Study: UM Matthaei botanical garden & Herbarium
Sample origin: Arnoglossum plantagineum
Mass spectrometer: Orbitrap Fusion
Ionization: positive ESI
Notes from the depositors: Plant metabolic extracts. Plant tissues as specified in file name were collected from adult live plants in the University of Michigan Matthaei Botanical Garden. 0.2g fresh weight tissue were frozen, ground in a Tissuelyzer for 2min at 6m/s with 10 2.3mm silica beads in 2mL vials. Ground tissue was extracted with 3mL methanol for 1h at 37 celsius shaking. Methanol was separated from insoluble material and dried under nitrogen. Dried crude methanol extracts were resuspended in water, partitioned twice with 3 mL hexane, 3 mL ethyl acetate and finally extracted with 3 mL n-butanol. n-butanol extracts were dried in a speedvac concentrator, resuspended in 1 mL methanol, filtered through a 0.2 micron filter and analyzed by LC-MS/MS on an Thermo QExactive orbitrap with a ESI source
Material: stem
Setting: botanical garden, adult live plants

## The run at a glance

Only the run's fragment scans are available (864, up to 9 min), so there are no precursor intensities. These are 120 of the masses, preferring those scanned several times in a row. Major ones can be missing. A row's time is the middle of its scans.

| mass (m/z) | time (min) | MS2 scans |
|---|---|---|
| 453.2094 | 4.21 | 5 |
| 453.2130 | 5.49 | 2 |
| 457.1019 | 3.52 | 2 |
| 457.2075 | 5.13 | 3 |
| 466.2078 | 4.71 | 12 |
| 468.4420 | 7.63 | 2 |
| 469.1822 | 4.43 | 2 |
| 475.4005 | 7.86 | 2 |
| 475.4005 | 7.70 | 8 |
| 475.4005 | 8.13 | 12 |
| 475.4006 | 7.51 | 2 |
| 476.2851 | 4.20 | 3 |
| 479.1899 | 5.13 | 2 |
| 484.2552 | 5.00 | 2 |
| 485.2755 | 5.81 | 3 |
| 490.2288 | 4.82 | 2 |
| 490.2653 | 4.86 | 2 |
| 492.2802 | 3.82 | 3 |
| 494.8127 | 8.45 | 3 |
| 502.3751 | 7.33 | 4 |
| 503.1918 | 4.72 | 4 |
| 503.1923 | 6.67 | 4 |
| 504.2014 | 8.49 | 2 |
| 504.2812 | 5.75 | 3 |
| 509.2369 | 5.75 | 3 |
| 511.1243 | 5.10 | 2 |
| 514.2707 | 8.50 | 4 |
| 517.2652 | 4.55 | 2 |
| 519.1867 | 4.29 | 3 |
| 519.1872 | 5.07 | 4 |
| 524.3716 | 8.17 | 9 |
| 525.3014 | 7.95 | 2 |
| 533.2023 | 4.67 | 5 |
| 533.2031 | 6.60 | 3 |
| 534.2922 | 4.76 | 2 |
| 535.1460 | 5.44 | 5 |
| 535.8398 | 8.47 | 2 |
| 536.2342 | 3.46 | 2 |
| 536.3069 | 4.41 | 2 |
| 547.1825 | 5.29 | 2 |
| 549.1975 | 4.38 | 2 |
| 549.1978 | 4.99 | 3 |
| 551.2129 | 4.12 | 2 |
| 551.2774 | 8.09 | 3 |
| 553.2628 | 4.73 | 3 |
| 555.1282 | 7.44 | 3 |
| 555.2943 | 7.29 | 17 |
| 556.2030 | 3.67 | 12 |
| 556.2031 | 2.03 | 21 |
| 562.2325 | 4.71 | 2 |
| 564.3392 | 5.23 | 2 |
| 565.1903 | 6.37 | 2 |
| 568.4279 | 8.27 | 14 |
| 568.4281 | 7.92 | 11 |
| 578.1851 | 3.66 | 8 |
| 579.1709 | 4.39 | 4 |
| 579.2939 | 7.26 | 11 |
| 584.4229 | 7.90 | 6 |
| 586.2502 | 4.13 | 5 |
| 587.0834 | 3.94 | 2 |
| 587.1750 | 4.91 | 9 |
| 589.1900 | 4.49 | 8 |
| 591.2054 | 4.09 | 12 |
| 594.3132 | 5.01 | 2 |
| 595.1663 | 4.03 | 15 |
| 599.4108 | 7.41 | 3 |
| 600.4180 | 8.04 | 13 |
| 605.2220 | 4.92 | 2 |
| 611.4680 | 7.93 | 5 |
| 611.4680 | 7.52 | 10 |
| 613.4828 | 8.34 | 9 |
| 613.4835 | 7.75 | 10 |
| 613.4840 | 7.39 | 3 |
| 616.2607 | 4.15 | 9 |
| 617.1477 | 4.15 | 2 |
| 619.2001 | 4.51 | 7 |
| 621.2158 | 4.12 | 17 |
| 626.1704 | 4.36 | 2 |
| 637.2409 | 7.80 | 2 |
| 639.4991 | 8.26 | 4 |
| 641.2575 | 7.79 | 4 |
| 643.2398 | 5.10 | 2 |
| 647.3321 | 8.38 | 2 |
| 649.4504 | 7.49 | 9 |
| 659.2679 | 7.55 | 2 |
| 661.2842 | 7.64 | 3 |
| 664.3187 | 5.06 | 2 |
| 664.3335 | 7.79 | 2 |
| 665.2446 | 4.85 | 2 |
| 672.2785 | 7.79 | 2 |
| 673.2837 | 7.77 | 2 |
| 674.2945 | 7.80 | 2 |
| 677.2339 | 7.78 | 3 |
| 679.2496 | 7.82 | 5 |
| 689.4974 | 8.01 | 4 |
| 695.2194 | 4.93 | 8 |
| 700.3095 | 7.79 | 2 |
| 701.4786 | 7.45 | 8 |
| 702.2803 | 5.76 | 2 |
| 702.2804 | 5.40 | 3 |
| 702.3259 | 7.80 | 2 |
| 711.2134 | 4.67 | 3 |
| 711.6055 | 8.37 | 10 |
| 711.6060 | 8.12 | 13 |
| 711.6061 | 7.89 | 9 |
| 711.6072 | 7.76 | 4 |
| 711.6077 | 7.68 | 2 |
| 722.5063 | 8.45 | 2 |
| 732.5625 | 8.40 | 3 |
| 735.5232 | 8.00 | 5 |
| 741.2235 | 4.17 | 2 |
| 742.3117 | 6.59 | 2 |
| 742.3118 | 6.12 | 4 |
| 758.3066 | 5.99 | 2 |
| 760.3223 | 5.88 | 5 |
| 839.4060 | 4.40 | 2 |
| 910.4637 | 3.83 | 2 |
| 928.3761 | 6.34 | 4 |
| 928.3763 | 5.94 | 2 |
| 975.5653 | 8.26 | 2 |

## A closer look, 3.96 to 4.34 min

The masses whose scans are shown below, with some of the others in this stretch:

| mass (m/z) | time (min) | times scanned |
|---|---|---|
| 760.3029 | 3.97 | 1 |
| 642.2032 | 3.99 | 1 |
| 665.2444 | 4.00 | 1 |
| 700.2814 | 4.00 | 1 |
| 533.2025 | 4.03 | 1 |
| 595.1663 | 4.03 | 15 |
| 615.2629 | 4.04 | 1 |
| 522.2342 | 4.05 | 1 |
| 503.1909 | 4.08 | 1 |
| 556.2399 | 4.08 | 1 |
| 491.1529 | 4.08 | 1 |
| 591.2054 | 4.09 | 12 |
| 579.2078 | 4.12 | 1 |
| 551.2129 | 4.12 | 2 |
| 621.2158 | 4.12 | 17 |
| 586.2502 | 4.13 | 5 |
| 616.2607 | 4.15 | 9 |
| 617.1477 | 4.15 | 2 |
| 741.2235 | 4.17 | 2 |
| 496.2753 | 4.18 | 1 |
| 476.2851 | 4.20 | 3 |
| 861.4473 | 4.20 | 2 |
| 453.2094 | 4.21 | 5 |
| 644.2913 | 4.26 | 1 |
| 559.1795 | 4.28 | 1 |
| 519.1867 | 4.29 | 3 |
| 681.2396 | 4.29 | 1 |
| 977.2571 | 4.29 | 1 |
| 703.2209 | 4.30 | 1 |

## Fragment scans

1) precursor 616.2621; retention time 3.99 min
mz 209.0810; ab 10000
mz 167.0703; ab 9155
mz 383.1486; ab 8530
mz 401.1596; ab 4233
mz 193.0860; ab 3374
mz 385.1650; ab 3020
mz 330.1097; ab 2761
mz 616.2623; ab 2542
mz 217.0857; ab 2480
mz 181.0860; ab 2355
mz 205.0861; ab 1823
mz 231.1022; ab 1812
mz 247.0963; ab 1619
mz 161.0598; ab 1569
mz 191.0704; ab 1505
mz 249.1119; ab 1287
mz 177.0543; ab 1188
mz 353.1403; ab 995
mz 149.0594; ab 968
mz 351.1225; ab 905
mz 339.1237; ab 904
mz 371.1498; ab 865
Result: Likely formula C28H38O14 ([M+NH4]+, ion C28H42NO14+). Likely class: Lignan glycosides.
Peak formulas, by exact mass: 616.2623 C28H42NO14+ (precursor) | 330.1097 C18H18O6+• | 249.1119 C14H17O4+ | 247.0963 C14H15O4+ | 231.1022 C14H15O3+ | 217.0857 C13H13O3+ | 209.0810 C11H13O4+ | 205.0861 C12H13O3+ | 193.0860 C11H13O3+ | 191.0704 C11H11O3+ | 181.0860 C10H13O3+ | 177.0543 C10H9O3+ | 167.0703 C9H11O3+ | 161.0598 C10H9O2+ | 149.0594 C9H9O2+

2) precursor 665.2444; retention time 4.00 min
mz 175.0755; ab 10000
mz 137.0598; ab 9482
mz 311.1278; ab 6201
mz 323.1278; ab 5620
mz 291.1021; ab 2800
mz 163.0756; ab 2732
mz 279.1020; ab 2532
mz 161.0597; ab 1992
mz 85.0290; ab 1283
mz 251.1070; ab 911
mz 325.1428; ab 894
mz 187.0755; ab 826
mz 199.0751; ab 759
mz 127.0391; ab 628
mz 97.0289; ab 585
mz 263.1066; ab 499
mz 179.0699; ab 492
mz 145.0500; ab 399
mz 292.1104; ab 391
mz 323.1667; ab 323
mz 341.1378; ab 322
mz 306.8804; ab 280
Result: The ion is C32H41O15+. Likely class: 2-arylbenzofuran flavonoids.
Peak formulas, by exact mass: 325.1428 C20H21O4+ | 323.1278 C20H19O4+ | 311.1278 C19H19O4+ | 291.1021 C19H15O3+ | 279.1020 C18H15O3+ | 263.1066 C18H15O2+ | 251.1070 C17H15O2+ | 199.0751 C13H11O2+ | 187.0755 C12H11O2+ | 179.0699 C10H11O3+ | 175.0755 C11H11O2+ | 163.0756 C10H11O2+ | 161.0597 C10H9O2+ | 137.0598 C8H9O2+ | 127.0391 C6H7O3+ | 97.0289 C5H5O2+ | 85.0290 C4H5O2+

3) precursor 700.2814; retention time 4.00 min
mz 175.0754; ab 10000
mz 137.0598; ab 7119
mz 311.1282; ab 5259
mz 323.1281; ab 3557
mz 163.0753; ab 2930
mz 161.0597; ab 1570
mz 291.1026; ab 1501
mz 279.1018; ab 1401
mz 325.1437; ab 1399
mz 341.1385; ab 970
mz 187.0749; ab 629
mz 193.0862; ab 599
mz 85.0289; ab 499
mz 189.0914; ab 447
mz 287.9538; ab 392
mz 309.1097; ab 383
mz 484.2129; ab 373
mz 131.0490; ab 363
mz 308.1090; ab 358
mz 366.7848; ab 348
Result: Tentatively COc1cc(C2Oc3c(OC)cc(C=CCOC4OC(CO)C(O)C(O)C4O)cc3C2CO)ccc1OC1OC(CO)C(O)C(O)C1O or a related isomer (C32H42O16, [M+NH4]+). Likely class: 2-arylbenzofuran flavonoids.
Peak formulas, by exact mass: 341.1385 C20H21O5+ | 325.1437 C20H21O4+ | 323.1281 C20H19O4+ | 311.1282 C19H19O4+ | 291.1026 C19H15O3+ | 279.1018 C18H15O3+ | 193.0862 C11H13O3+ | 189.0914 C12H13O2+ | 187.0749 C12H11O2+ | 175.0754 C11H11O2+ | 163.0753 C10H11O2+ | 161.0597 C10H9O2+ | 137.0598 C8H9O2+ | 85.0289 C4H5O2+

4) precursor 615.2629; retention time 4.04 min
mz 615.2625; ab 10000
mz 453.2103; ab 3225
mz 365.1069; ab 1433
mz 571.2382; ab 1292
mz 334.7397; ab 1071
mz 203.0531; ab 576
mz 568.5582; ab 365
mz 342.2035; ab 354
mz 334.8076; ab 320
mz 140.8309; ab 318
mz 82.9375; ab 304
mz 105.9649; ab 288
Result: Likely formula C27H44O14 ([M+Na]+, ion C27H44NaO14+).
Peak formulas, by exact mass: 615.2625 C27H44NaO14+ (precursor) | 453.2103 C21H34NaO9+ | 342.2035 C18H30O6+• | 203.0531 C6H12NaO6+

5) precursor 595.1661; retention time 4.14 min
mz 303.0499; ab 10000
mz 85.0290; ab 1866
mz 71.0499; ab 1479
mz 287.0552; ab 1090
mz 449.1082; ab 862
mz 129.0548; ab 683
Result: [M+H]+ of Quercetin-3,7-O-alpha-L-dirhamnopyranoside (C27H30O15); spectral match. CC1OC(Oc2cc(O)c3c(=O)c(OC4OC(C)C(O)C(O)C4O)c(-c4ccc(O)c(O)c4)oc3c2)C(O)C(O)C1O Regioisomers cannot be ruled out by MS2. Compound class: Phenylpropanoids and polyketides / Flavonoids.
Peak formulas, by exact mass: 449.1082 C21H21O11+ | 303.0499 C15H11O7+ | 287.0552 C15H11O6+ | 129.0548 C6H9O3+ | 85.0290 C4H5O2+ | 71.0499 C4H7O+

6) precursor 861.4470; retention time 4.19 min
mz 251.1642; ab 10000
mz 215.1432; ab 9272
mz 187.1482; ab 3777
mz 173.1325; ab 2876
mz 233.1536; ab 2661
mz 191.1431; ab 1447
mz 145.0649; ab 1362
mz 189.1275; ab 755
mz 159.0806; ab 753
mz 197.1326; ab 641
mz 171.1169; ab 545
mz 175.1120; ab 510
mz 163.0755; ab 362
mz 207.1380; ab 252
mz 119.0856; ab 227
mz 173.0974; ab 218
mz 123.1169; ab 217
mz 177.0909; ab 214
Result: The ion is C42H69O18+.
Peak formulas, by exact mass: 251.1642 C15H23O3+ | 233.1536 C15H21O2+ | 215.1432 C15H19O+ | 197.1326 C15H17+ | 191.1431 C13H19O+ | 189.1275 C13H17O+ | 187.1482 C14H19+ | 175.1120 C12H15O+ | 173.1325 C13H17+ | 171.1169 C13H15+ | 159.0806 C11H11O+ | 145.0649 C10H9O+

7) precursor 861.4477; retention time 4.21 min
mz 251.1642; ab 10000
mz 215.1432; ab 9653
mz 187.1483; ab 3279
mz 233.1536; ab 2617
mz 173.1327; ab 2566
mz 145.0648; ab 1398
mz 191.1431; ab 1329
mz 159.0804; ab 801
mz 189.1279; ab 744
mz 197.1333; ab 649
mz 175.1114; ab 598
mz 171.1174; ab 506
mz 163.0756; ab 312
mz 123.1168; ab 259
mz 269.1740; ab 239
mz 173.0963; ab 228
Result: The ion is C42H69O18+.
Peak formulas, by exact mass: 251.1642 C15H23O3+ | 233.1536 C15H21O2+ | 215.1432 C15H19O+ | 197.1333 C15H17+ | 191.1431 C13H19O+ | 189.1279 C13H17O+ | 187.1483 C14H19+ | 175.1114 C12H15O+ | 173.1327 C13H17+ | 171.1174 C13H15+ | 159.0804 C11H11O+ | 145.0648 C10H9O+

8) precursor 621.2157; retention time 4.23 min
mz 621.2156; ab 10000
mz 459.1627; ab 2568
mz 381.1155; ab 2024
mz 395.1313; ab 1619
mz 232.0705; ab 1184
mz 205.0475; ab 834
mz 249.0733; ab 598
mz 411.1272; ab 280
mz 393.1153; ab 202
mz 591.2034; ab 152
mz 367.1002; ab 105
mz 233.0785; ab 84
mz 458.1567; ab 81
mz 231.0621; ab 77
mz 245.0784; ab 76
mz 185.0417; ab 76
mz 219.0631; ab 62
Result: This mass peaks at the same time as that of scan 1, and together they fit one molecule, C28H38O14, as [M+NH4]+ there and [M+Na]+ here. The ion is then C28H38NaO14+.
Possible structures for C28H38O14 [M+Na]+ (probability): COc1cc(C=CCO)cc(OC)c1OC(CO)C(O)c1cc(OC)c(OC2OC(CO)C(O)C(O)C2O)c(OC)c1: 44% | COc1cc(C(O)C(COC2OC(CO)C(O)C(O)C2O)Oc2c(OC)cc(CC=CO)cc2OC)cc(OC)c1O: 4% | COc1cc(OC(CO)C(O)c2cc(OC)c(OC3OC(CO)C(O)C(O)C3O)c(OC)c2)c(OC)cc1C=CCO: 4% | something else: 48%
Peak formulas, by exact mass: 621.2156 C28H38NaO14+ (precursor) | 591.2034 C27H36NaO13+ | 459.1627 C22H28NaO9+ | 395.1313 C17H24NaO9+ | 393.1153 C17H22NaO9+ | 381.1155 C16H22NaO9+ | 367.1002 C15H20NaO9+ | 249.0733 C11H14NaO5+ | 232.0705 C11H13NaO4+• | 205.0475 C9H10NaO4+

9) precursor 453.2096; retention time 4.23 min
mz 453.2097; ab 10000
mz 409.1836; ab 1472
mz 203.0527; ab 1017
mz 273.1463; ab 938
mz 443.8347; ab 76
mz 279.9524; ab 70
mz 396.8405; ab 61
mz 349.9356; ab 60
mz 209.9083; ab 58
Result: The ion is C21H34NaO9+. May be an in-source fragment.
Peak formulas, by exact mass: 453.2097 C21H34NaO9+ (precursor) | 409.1836 C19H30NaO8+ | 273.1463 C15H22NaO3+ | 203.0527 C6H12NaO6+

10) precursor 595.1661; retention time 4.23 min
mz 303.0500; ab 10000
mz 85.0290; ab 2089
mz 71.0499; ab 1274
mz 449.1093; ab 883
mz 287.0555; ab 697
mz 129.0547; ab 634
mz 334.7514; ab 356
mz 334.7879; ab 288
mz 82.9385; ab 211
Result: C27H30O15, seen as [M+H]+. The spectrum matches Quercetin-3,7-O-alpha-L-dirhamnopyranoside, CC1OC(Oc2cc(O)c3c(=O)c(OC4OC(C)C(O)C(O)C4O)c(-c4ccc(O)c(O)c4)oc3c2)C(O)C(O)C1O (MSI level 2). No standard was run, so an isomer is possible. Class: Phenylpropanoids and polyketides > Flavonoids.
Peak formulas, by exact mass: 449.1093 C21H21O11+ | 303.0500 C15H11O7+ | 287.0555 C15H11O6+ | 129.0547 C6H9O3+ | 85.0290 C4H5O2+ | 71.0499 C4H7O+

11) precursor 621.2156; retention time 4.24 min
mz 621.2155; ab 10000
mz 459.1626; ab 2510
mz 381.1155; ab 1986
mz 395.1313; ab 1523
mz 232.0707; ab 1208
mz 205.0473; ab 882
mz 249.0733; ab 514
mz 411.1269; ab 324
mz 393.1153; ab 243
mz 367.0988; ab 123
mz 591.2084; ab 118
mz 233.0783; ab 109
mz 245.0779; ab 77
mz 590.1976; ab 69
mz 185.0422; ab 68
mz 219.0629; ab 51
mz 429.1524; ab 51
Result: This mass peaks at the same time as that of scan 1, and together they fit one molecule, C28H38O14, as [M+NH4]+ there and [M+Na]+ here. That would make the ion C28H38NaO14+.
Possible structures for C28H38O14 [M+Na]+ (probability): COc1cc(C=CCO)cc(OC)c1OC(CO)C(O)c1cc(OC)c(OC2OC(CO)C(O)C(O)C2O)c(OC)c1: 44% | COc1cc(C(O)C(COC2OC(CO)C(O)C(O)C2O)Oc2c(OC)cc(CC=CO)cc2OC)cc(OC)c1O: 4% | COc1cc(OC(CO)C(O)c2cc(OC)c(OC3OC(CO)C(O)C(O)C3O)c(OC)c2)c(OC)cc1C=CCO: 4% | something else: 48%
Peak formulas, by exact mass: 621.2155 C28H38NaO14+ (precursor) | 591.2084 C27H36NaO13+ | 459.1626 C22H28NaO9+ | 395.1313 C17H24NaO9+ | 393.1153 C17H22NaO9+ | 381.1155 C16H22NaO9+ | 367.0988 C15H20NaO9+ | 249.0733 C11H14NaO5+ | 233.0783 C11H14NaO4+ | 232.0707 C11H13NaO4+• | 205.0473 C9H10NaO4+

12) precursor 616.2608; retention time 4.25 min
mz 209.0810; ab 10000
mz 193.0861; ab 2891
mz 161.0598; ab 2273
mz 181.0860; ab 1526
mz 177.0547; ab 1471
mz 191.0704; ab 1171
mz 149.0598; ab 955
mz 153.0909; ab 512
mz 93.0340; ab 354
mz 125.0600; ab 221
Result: Tentatively COc1cc(C=CCO)cc(OC)c1OC(CO)C(O)c1cc(OC)c(OC2OC(CO)C(O)C(O)C2O)c(OC)c1 or a related isomer (C28H38O14, [M+NH4]+). Likely class: Lignan glycosides.
Possible structures for C28H38O14 [M+NH4]+ (probability): COc1cc(C=CCO)cc(OC)c1OC(CO)C(O)c1cc(OC)c(OC2OC(CO)C(O)C(O)C2O)c(OC)c1: 11% | COc1cc(C(O)C(COC2OC(CO)C(O)C(O)C2O)Oc2c(OC)cc(C=CCO)cc2OC)cc(OC)c1O: 9% | COc1cc(C(O)C(CO)Oc2c(OC)cc(C=CCOC3OC(CO)C(O)C(O)C3O)cc2OC)cc(OC)c1O: 4% | COc1cc(C(O)C(COC2C(O)OC(CO)C(O)C2O)Oc2c(OC)cc(C=CCO)cc2OC)cc(OC)c1O: 3% | something else: 73%
Peak formulas, by exact mass: 209.0810 C11H13O4+ | 193.0861 C11H13O3+ | 191.0704 C11H11O3+ | 181.0860 C10H13O3+ | 177.0547 C10H9O3+ | 161.0598 C10H9O2+ | 153.0909 C9H13O2+ | 149.0598 C9H9O2+

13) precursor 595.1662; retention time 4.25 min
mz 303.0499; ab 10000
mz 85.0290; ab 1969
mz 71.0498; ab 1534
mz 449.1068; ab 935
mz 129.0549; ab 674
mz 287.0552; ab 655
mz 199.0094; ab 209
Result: Neutral formula C27H30O15 ([M+H]+); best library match Quercetin-3,7-O-alpha-L-dirhamnopyranoside, SMILES CC1OC(Oc2cc(O)c3c(=O)c(OC4OC(C)C(O)C(O)C4O)c(-c4ccc(O)c(O)c4)oc3c2)C(O)C(O)C1O. Isomers are not excluded. (Phenylpropanoids and polyketides / Flavonoids).
Peak formulas, by exact mass: 449.1068 C21H21O11+ | 303.0499 C15H11O7+ | 287.0552 C15H11O6+ | 129.0549 C6H9O3+ | 85.0290 C4H5O2+ | 71.0498 C4H7O+

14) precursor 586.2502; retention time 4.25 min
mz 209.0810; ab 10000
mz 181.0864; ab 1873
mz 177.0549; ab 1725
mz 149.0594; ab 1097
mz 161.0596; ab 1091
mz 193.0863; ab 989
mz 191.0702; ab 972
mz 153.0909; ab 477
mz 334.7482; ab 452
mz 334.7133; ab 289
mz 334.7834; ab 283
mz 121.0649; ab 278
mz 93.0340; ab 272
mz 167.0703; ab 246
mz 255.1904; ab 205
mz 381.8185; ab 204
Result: Tentatively Citrusin B, COc1cc(C(O)C(CO)Oc2c(OC)cc(C=CCO)cc2OC)ccc1OC1OC(CO)C(O)C(O)C1O or a related isomer (C27H36O13, [M+NH4]+).
Possible structures for C27H36O13 [M+NH4]+ (probability): Citrusin B, COc1cc(C(O)C(CO)Oc2c(OC)cc(C=CCO)cc2OC)ccc1OC1OC(CO)C(O)C(O)C1O: 30% | Guaiacylglycerol beta-sinapyl ether 7-O-glucoside, COc1cc(C(OC2OC(CO)C(O)C(O)C2O)C(CO)Oc2c(OC)cc(C=CCO)cc2OC)ccc1O: 11% | COc1cc(C(O)C(CO)Oc2c(OC)cc(C=CCOC3OC(CO)C(O)C(O)C3O)cc2OC)ccc1O: 3% | something else: 56%
Peak formulas, by exact mass: 209.0810 C11H13O4+ | 193.0863 C11H13O3+ | 191.0702 C11H11O3+ | 181.0864 C10H13O3+ | 177.0549 C10H9O3+ | 161.0596 C10H9O2+ | 153.0909 C9H13O2+ | 149.0594 C9H9O2+

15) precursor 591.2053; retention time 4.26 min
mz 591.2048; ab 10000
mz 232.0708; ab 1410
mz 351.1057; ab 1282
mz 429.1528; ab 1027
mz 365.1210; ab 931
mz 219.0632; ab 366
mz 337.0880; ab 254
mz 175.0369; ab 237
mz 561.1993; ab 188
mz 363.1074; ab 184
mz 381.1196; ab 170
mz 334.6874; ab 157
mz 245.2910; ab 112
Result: Comes out with scan 14, and together they fit one molecule, C27H36O13, as [M+NH4]+ there and [M+Na]+ here. Tentatively Citrusin B, COc1cc(C(O)C(CO)Oc2c(OC)cc(C=CCO)cc2OC)ccc1OC1OC(CO)C(O)C(O)C1O or a related isomer (C27H36O13, [M+Na]+). Likely class: Lignan glycosides.
Peak formulas, by exact mass: 591.2048 C27H36NaO13+ (precursor) | 429.1528 C21H26NaO8+ | 381.1196 C18H21O9+ | 365.1210 C16H22NaO8+ | 363.1074 C18H19O8+ | 351.1057 C15H20NaO8+ | 337.0880 C14H18NaO8+ | 232.0708 C11H13NaO4+• | 219.0632 C10H12NaO4+ | 175.0369 C8H8NaO3+

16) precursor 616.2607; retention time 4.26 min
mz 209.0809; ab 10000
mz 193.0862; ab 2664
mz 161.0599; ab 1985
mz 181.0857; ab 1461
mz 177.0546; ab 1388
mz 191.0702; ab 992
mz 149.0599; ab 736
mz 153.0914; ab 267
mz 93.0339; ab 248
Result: Tentatively COc1cc(C=CCO)cc(OC)c1OC(CO)C(O)c1cc(OC)c(OC2OC(CO)C(O)C(O)C2O)c(OC)c1 or a related isomer (C28H38O14, [M+NH4]+). Likely class: Lignan glycosides.
Possible structures for C28H38O14 [M+NH4]+ (probability): COc1cc(C=CCO)cc(OC)c1OC(CO)C(O)c1cc(OC)c(OC2OC(CO)C(O)C(O)C2O)c(OC)c1: 11% | COc1cc(C(O)C(COC2OC(CO)C(O)C(O)C2O)Oc2c(OC)cc(C=CCO)cc2OC)cc(OC)c1O: 9% | COc1cc(C(O)C(CO)Oc2c(OC)cc(C=CCOC3OC(CO)C(O)C(O)C3O)cc2OC)cc(OC)c1O: 4% | COc1cc(C(O)C(COC2C(O)OC(CO)C(O)C2O)Oc2c(OC)cc(C=CCO)cc2OC)cc(OC)c1O: 3% | something else: 73%
Peak formulas, by exact mass: 209.0809 C11H13O4+ | 193.0862 C11H13O3+ | 191.0702 C11H11O3+ | 181.0857 C10H13O3+ | 177.0546 C10H9O3+ | 161.0599 C10H9O2+ | 149.0599 C9H9O2+

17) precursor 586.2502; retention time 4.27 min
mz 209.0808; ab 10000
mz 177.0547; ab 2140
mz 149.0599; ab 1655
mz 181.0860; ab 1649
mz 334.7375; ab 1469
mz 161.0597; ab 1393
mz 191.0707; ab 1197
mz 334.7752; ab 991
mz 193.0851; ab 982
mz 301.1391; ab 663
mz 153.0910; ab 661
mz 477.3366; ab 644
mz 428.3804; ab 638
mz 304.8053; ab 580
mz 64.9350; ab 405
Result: Tentatively Citrusin B, COc1cc(C(O)C(CO)Oc2c(OC)cc(C=CCO)cc2OC)ccc1OC1OC(CO)C(O)C(O)C1O or a related isomer (C27H36O13, [M+NH4]+).
Possible structures for C27H36O13 [M+NH4]+ (probability): Citrusin B, COc1cc(C(O)C(CO)Oc2c(OC)cc(C=CCO)cc2OC)ccc1OC1OC(CO)C(O)C(O)C1O: 30% | Guaiacylglycerol beta-sinapyl ether 7-O-glucoside, COc1cc(C(OC2OC(CO)C(O)C(O)C2O)C(CO)Oc2c(OC)cc(C=CCO)cc2OC)ccc1O: 11% | COc1cc(C(O)C(CO)Oc2c(OC)cc(C=CCOC3OC(CO)C(O)C(O)C3O)cc2OC)ccc1O: 3% | something else: 56%
Peak formulas, by exact mass: 209.0808 C11H13O4+ | 191.0707 C11H11O3+ | 181.0860 C10H13O3+ | 177.0547 C10H9O3+ | 161.0597 C10H9O2+ | 153.0910 C9H13O2+ | 149.0599 C9H9O2+

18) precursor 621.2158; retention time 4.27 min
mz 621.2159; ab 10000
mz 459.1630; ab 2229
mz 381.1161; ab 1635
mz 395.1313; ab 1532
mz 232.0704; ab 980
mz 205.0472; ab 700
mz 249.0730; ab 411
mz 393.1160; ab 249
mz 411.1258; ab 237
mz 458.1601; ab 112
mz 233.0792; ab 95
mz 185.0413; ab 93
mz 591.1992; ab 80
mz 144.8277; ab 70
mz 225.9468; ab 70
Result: Appears at about the same time as scan 12, and the two masses fit one molecule, C28H38O14, as [M+NH4]+ there and [M+Na]+ here. The ion is then C28H38NaO14+.
Possible structures for C28H38O14 [M+Na]+ (probability): COc1cc(C=CCO)cc(OC)c1OC(CO)C(O)c1cc(OC)c(OC2OC(CO)C(O)C(O)C2O)c(OC)c1: 44% | COc1cc(C(O)C(COC2OC(CO)C(O)C(O)C2O)Oc2c(OC)cc(CC=CO)cc2OC)cc(OC)c1O: 4% | COc1cc(OC(CO)C(O)c2cc(OC)c(OC3OC(CO)C(O)C(O)C3O)c(OC)c2)c(OC)cc1C=CCO: 4% | something else: 48%
Peak formulas, by exact mass: 621.2159 C28H38NaO14+ (precursor) | 459.1630 C22H28NaO9+ | 411.1258 C17H24NaO10+ | 395.1313 C17H24NaO9+ | 393.1160 C17H22NaO9+ | 381.1161 C16H22NaO9+ | 249.0730 C11H14NaO5+ | 233.0792 C11H14NaO4+ | 232.0704 C11H13NaO4+• | 205.0472 C9H10NaO4+ | 185.0413 C6H10NaO5+

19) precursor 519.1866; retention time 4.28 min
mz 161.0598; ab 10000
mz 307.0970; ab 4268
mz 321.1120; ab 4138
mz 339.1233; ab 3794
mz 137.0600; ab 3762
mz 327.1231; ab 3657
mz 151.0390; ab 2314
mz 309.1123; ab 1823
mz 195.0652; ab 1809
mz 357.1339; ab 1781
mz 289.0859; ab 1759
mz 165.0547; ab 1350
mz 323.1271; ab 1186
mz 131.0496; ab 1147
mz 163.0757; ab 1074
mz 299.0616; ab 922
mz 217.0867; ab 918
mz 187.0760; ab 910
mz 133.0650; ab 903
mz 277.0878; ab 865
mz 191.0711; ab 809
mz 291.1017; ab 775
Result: The ion is C26H31O11+.
Peak formulas, by exact mass: 357.1339 C20H21O6+ | 339.1233 C20H19O5+ | 327.1231 C19H19O5+ | 323.1271 C20H19O4+ | 321.1120 C20H17O4+ | 309.1123 C19H17O4+ | 307.0970 C19H15O4+ | 299.0616 C9H15O11+ | 291.1017 C19H15O3+ | 217.0867 C13H13O3+ | 195.0652 C10H11O4+ | 191.0711 C11H11O3+ | 187.0760 C12H11O2+ | 165.0547 C9H9O3+ | 163.0757 C10H11O2+ | 161.0598 C10H9O2+ | 151.0390 C8H7O3+ | 137.0600 C8H9O2+ | 133.0650 C9H9O+ | 131.0496 C9H7O+

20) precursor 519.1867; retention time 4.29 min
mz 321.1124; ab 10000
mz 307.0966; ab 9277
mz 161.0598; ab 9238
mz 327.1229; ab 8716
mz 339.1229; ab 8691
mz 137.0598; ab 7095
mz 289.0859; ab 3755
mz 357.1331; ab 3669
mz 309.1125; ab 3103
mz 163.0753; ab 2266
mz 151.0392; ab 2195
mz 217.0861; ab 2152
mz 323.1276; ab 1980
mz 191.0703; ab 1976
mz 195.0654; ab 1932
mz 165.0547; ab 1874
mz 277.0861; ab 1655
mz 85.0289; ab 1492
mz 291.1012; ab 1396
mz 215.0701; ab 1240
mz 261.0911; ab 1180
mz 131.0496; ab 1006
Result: The ion is C26H31O11+.
Peak formulas, by exact mass: 357.1331 C20H21O6+ | 339.1229 C20H19O5+ | 327.1229 C19H19O5+ | 323.1276 C20H19O4+ | 321.1124 C20H17O4+ | 309.1125 C19H17O4+ | 307.0966 C19H15O4+ | 291.1012 C19H15O3+ | 277.0861 C18H13O3+ | 261.0911 C18H13O2+ | 217.0861 C13H13O3+ | 215.0701 C13H11O3+ | 195.0654 C10H11O4+ | 191.0703 C11H11O3+ | 165.0547 C9H9O3+ | 163.0753 C10H11O2+ | 161.0598 C10H9O2+ | 151.0392 C8H7O3+ | 137.0598 C8H9O2+ | 131.0496 C9H7O+ | 85.0289 C4H5O2+

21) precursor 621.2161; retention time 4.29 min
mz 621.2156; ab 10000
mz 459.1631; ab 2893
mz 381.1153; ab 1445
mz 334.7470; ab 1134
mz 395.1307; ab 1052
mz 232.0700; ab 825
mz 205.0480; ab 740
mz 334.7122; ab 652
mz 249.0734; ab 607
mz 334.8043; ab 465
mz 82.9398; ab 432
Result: Appears at about the same time as scan 12, and the two masses fit one molecule, C28H38O14, as [M+NH4]+ there and [M+Na]+ here. So this ion is probably C28H38NaO14+.
Possible structures for C28H38O14 [M+Na]+ (probability): COc1cc(C=CCO)cc(OC)c1OC(CO)C(O)c1cc(OC)c(OC2OC(CO)C(O)C(O)C2O)c(OC)c1: 44% | COc1cc(C(O)C(COC2OC(CO)C(O)C(O)C2O)Oc2c(OC)cc(CC=CO)cc2OC)cc(OC)c1O: 4% | COc1cc(OC(CO)C(O)c2cc(OC)c(OC3OC(CO)C(O)C(O)C3O)c(OC)c2)c(OC)cc1C=CCO: 4% | something else: 48%
Peak formulas, by exact mass: 621.2156 C28H38NaO14+ (precursor) | 459.1631 C22H28NaO9+ | 395.1307 C17H24NaO9+ | 381.1153 C16H22NaO9+ | 249.0734 C11H14NaO5+ | 232.0700 C11H13NaO4+• | 205.0480 C9H10NaO4+

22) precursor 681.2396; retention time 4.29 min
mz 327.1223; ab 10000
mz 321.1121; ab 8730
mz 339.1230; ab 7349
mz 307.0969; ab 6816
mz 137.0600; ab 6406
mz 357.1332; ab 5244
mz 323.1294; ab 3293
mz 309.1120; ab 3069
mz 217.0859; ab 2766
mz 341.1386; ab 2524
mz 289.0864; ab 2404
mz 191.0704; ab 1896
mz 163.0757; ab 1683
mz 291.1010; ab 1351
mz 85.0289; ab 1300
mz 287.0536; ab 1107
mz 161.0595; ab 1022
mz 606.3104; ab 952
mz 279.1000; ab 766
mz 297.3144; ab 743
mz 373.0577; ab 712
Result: The ion is C32H41O16+.
Peak formulas, by exact mass: 373.0577 C18H13O9+ | 357.1332 C20H21O6+ | 341.1386 C20H21O5+ | 339.1230 C20H19O5+ | 327.1223 C19H19O5+ | 323.1294 C20H19O4+ | 321.1121 C20H17O4+ | 309.1120 C19H17O4+ | 307.0969 C19H15O4+ | 291.1010 C19H15O3+ | 289.0864 C19H13O3+ | 217.0859 C13H13O3+ | 191.0704 C11H11O3+ | 163.0757 C10H11O2+ | 161.0595 C10H9O2+ | 137.0600 C8H9O2+ | 85.0289 C4H5O2+

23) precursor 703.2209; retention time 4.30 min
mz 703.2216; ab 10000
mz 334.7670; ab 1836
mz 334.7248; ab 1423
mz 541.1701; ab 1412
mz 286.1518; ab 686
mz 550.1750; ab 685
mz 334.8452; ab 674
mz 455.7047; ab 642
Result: Best ion formula, uncertain: C32H40NaO16+.

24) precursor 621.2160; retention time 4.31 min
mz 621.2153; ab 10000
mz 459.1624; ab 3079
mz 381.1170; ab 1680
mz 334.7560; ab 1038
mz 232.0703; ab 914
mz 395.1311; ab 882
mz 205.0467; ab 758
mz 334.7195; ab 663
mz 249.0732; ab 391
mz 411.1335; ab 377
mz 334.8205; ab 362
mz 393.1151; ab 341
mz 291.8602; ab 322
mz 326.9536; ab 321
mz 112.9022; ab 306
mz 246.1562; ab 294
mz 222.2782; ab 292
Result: Elutes with scan 12, and the two masses fit one molecule, C28H38O14, as [M+NH4]+ there and [M+Na]+ here. The ion is then C28H38NaO14+.
Possible structures for C28H38O14 [M+Na]+ (probability): COc1cc(C=CCO)cc(OC)c1OC(CO)C(O)c1cc(OC)c(OC2OC(CO)C(O)C(O)C2O)c(OC)c1: 44% | COc1cc(C(O)C(COC2OC(CO)C(O)C(O)C2O)Oc2c(OC)cc(CC=CO)cc2OC)cc(OC)c1O: 4% | COc1cc(OC(CO)C(O)c2cc(OC)c(OC3OC(CO)C(O)C(O)C3O)c(OC)c2)c(OC)cc1C=CCO: 4% | something else: 48%
Peak formulas, by exact mass: 621.2153 C28H38NaO14+ (precursor) | 459.1624 C22H28NaO9+ | 395.1311 C17H24NaO9+ | 393.1151 C17H22NaO9+ | 249.0732 C11H14NaO5+ | 232.0703 C11H13NaO4+• | 205.0467 C9H10NaO4+

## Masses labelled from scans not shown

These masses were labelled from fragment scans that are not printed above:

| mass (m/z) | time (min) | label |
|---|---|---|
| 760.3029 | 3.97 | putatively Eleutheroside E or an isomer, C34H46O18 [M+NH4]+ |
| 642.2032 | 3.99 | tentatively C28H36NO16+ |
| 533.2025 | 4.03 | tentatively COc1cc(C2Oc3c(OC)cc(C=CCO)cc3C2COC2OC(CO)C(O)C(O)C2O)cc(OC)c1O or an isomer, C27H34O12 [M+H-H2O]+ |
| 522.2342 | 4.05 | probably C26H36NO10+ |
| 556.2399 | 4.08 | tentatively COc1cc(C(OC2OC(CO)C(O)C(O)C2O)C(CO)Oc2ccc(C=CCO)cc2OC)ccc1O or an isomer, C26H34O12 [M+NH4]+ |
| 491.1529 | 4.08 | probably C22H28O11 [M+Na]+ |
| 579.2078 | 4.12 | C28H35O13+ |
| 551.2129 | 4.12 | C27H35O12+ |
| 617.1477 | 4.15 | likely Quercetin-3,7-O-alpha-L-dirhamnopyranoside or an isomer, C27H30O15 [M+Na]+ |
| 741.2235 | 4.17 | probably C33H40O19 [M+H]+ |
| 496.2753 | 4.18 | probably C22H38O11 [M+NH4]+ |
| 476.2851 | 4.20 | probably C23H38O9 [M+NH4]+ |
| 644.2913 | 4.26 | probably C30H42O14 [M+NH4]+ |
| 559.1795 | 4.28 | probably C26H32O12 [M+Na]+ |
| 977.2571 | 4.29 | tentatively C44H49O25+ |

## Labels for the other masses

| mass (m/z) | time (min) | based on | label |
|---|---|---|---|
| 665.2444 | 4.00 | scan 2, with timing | probably [M+H-H2O]+ of the molecule that gives 700.2814 (C32H42O16) |
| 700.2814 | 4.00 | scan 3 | tentatively COc1cc(C2Oc3c(OC)cc(C=CCOC4OC(CO)C(O)C(O)C4O)cc3C2CO)ccc1OC1OC(CO)C(O)C(O)C1O or an isomer, C32H42O16 [M+NH4]+ |
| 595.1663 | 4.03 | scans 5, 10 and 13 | putatively Quercetin-3,7-O-alpha-L-dirhamnopyranoside or an isomer, C27H30O15 [M+H]+ |
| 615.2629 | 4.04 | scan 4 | probably C27H44O14 [M+Na]+ |
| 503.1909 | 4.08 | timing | probably [M+H-2H2O]+ of the molecule that gives 556.2399 (C26H34O12) |
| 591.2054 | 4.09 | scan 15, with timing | probably [M+Na]+ of the molecule that gives 586.2502 (tentatively Citrusin B or an isomer) |
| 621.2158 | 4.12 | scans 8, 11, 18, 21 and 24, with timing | probably [M+Na]+ of the molecule that gives 616.2607 (C28H38O14) |
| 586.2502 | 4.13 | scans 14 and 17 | tentatively Citrusin B or an isomer, C27H36O13 [M+NH4]+ |
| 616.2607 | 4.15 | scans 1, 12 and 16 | tentatively COc1cc(C=CCO)cc(OC)c1OC(CO)C(O)c1cc(OC)c(OC2OC(CO)C(O)C(O)C2O)c(OC)c1 or an isomer, C28H38O14 [M+NH4]+ |
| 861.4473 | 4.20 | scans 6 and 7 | C42H69O18+ |
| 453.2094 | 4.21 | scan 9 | C21H34NaO9+ |
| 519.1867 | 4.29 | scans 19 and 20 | C26H31O11+ |
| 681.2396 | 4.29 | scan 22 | C32H41O16+ |
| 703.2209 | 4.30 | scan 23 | tentatively C32H40NaO16+ |

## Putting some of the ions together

- At 4.00 min, 2 masses probably come from one molecule, tentatively COc1cc(C2Oc3c(OC)cc(C=CCOC4OC(CO)C(O)C(O)C4O)cc3C2CO)ccc1OC1OC(CO)C(O)C(O)C1O or an isomer (C32H42O16): 700.2814 [M+NH4]+ and 665.2444 [M+H-H2O]+.
- At 4.08 min, 2 masses probably come from one molecule, tentatively COc1cc(C(OC2OC(CO)C(O)C(O)C2O)C(CO)Oc2ccc(C=CCO)cc2OC)ccc1O or an isomer (C26H34O12): 556.2399 [M+NH4]+ and 503.1909 [M+H-2H2O]+.
- At 4.13 min, 2 masses probably come from one molecule, tentatively Citrusin B or an isomer (C27H36O13): 586.2502 [M+NH4]+ and 591.2054 [M+Na]+.
- At 4.15 min, 2 masses probably come from one molecule, tentatively COc1cc(C=CCO)cc(OC)c1OC(CO)C(O)c1cc(OC)c(OC2OC(CO)C(O)C(O)C2O)c(OC)c1 or an isomer (C28H38O14): 616.2607 [M+NH4]+ and 621.2158 [M+Na]+.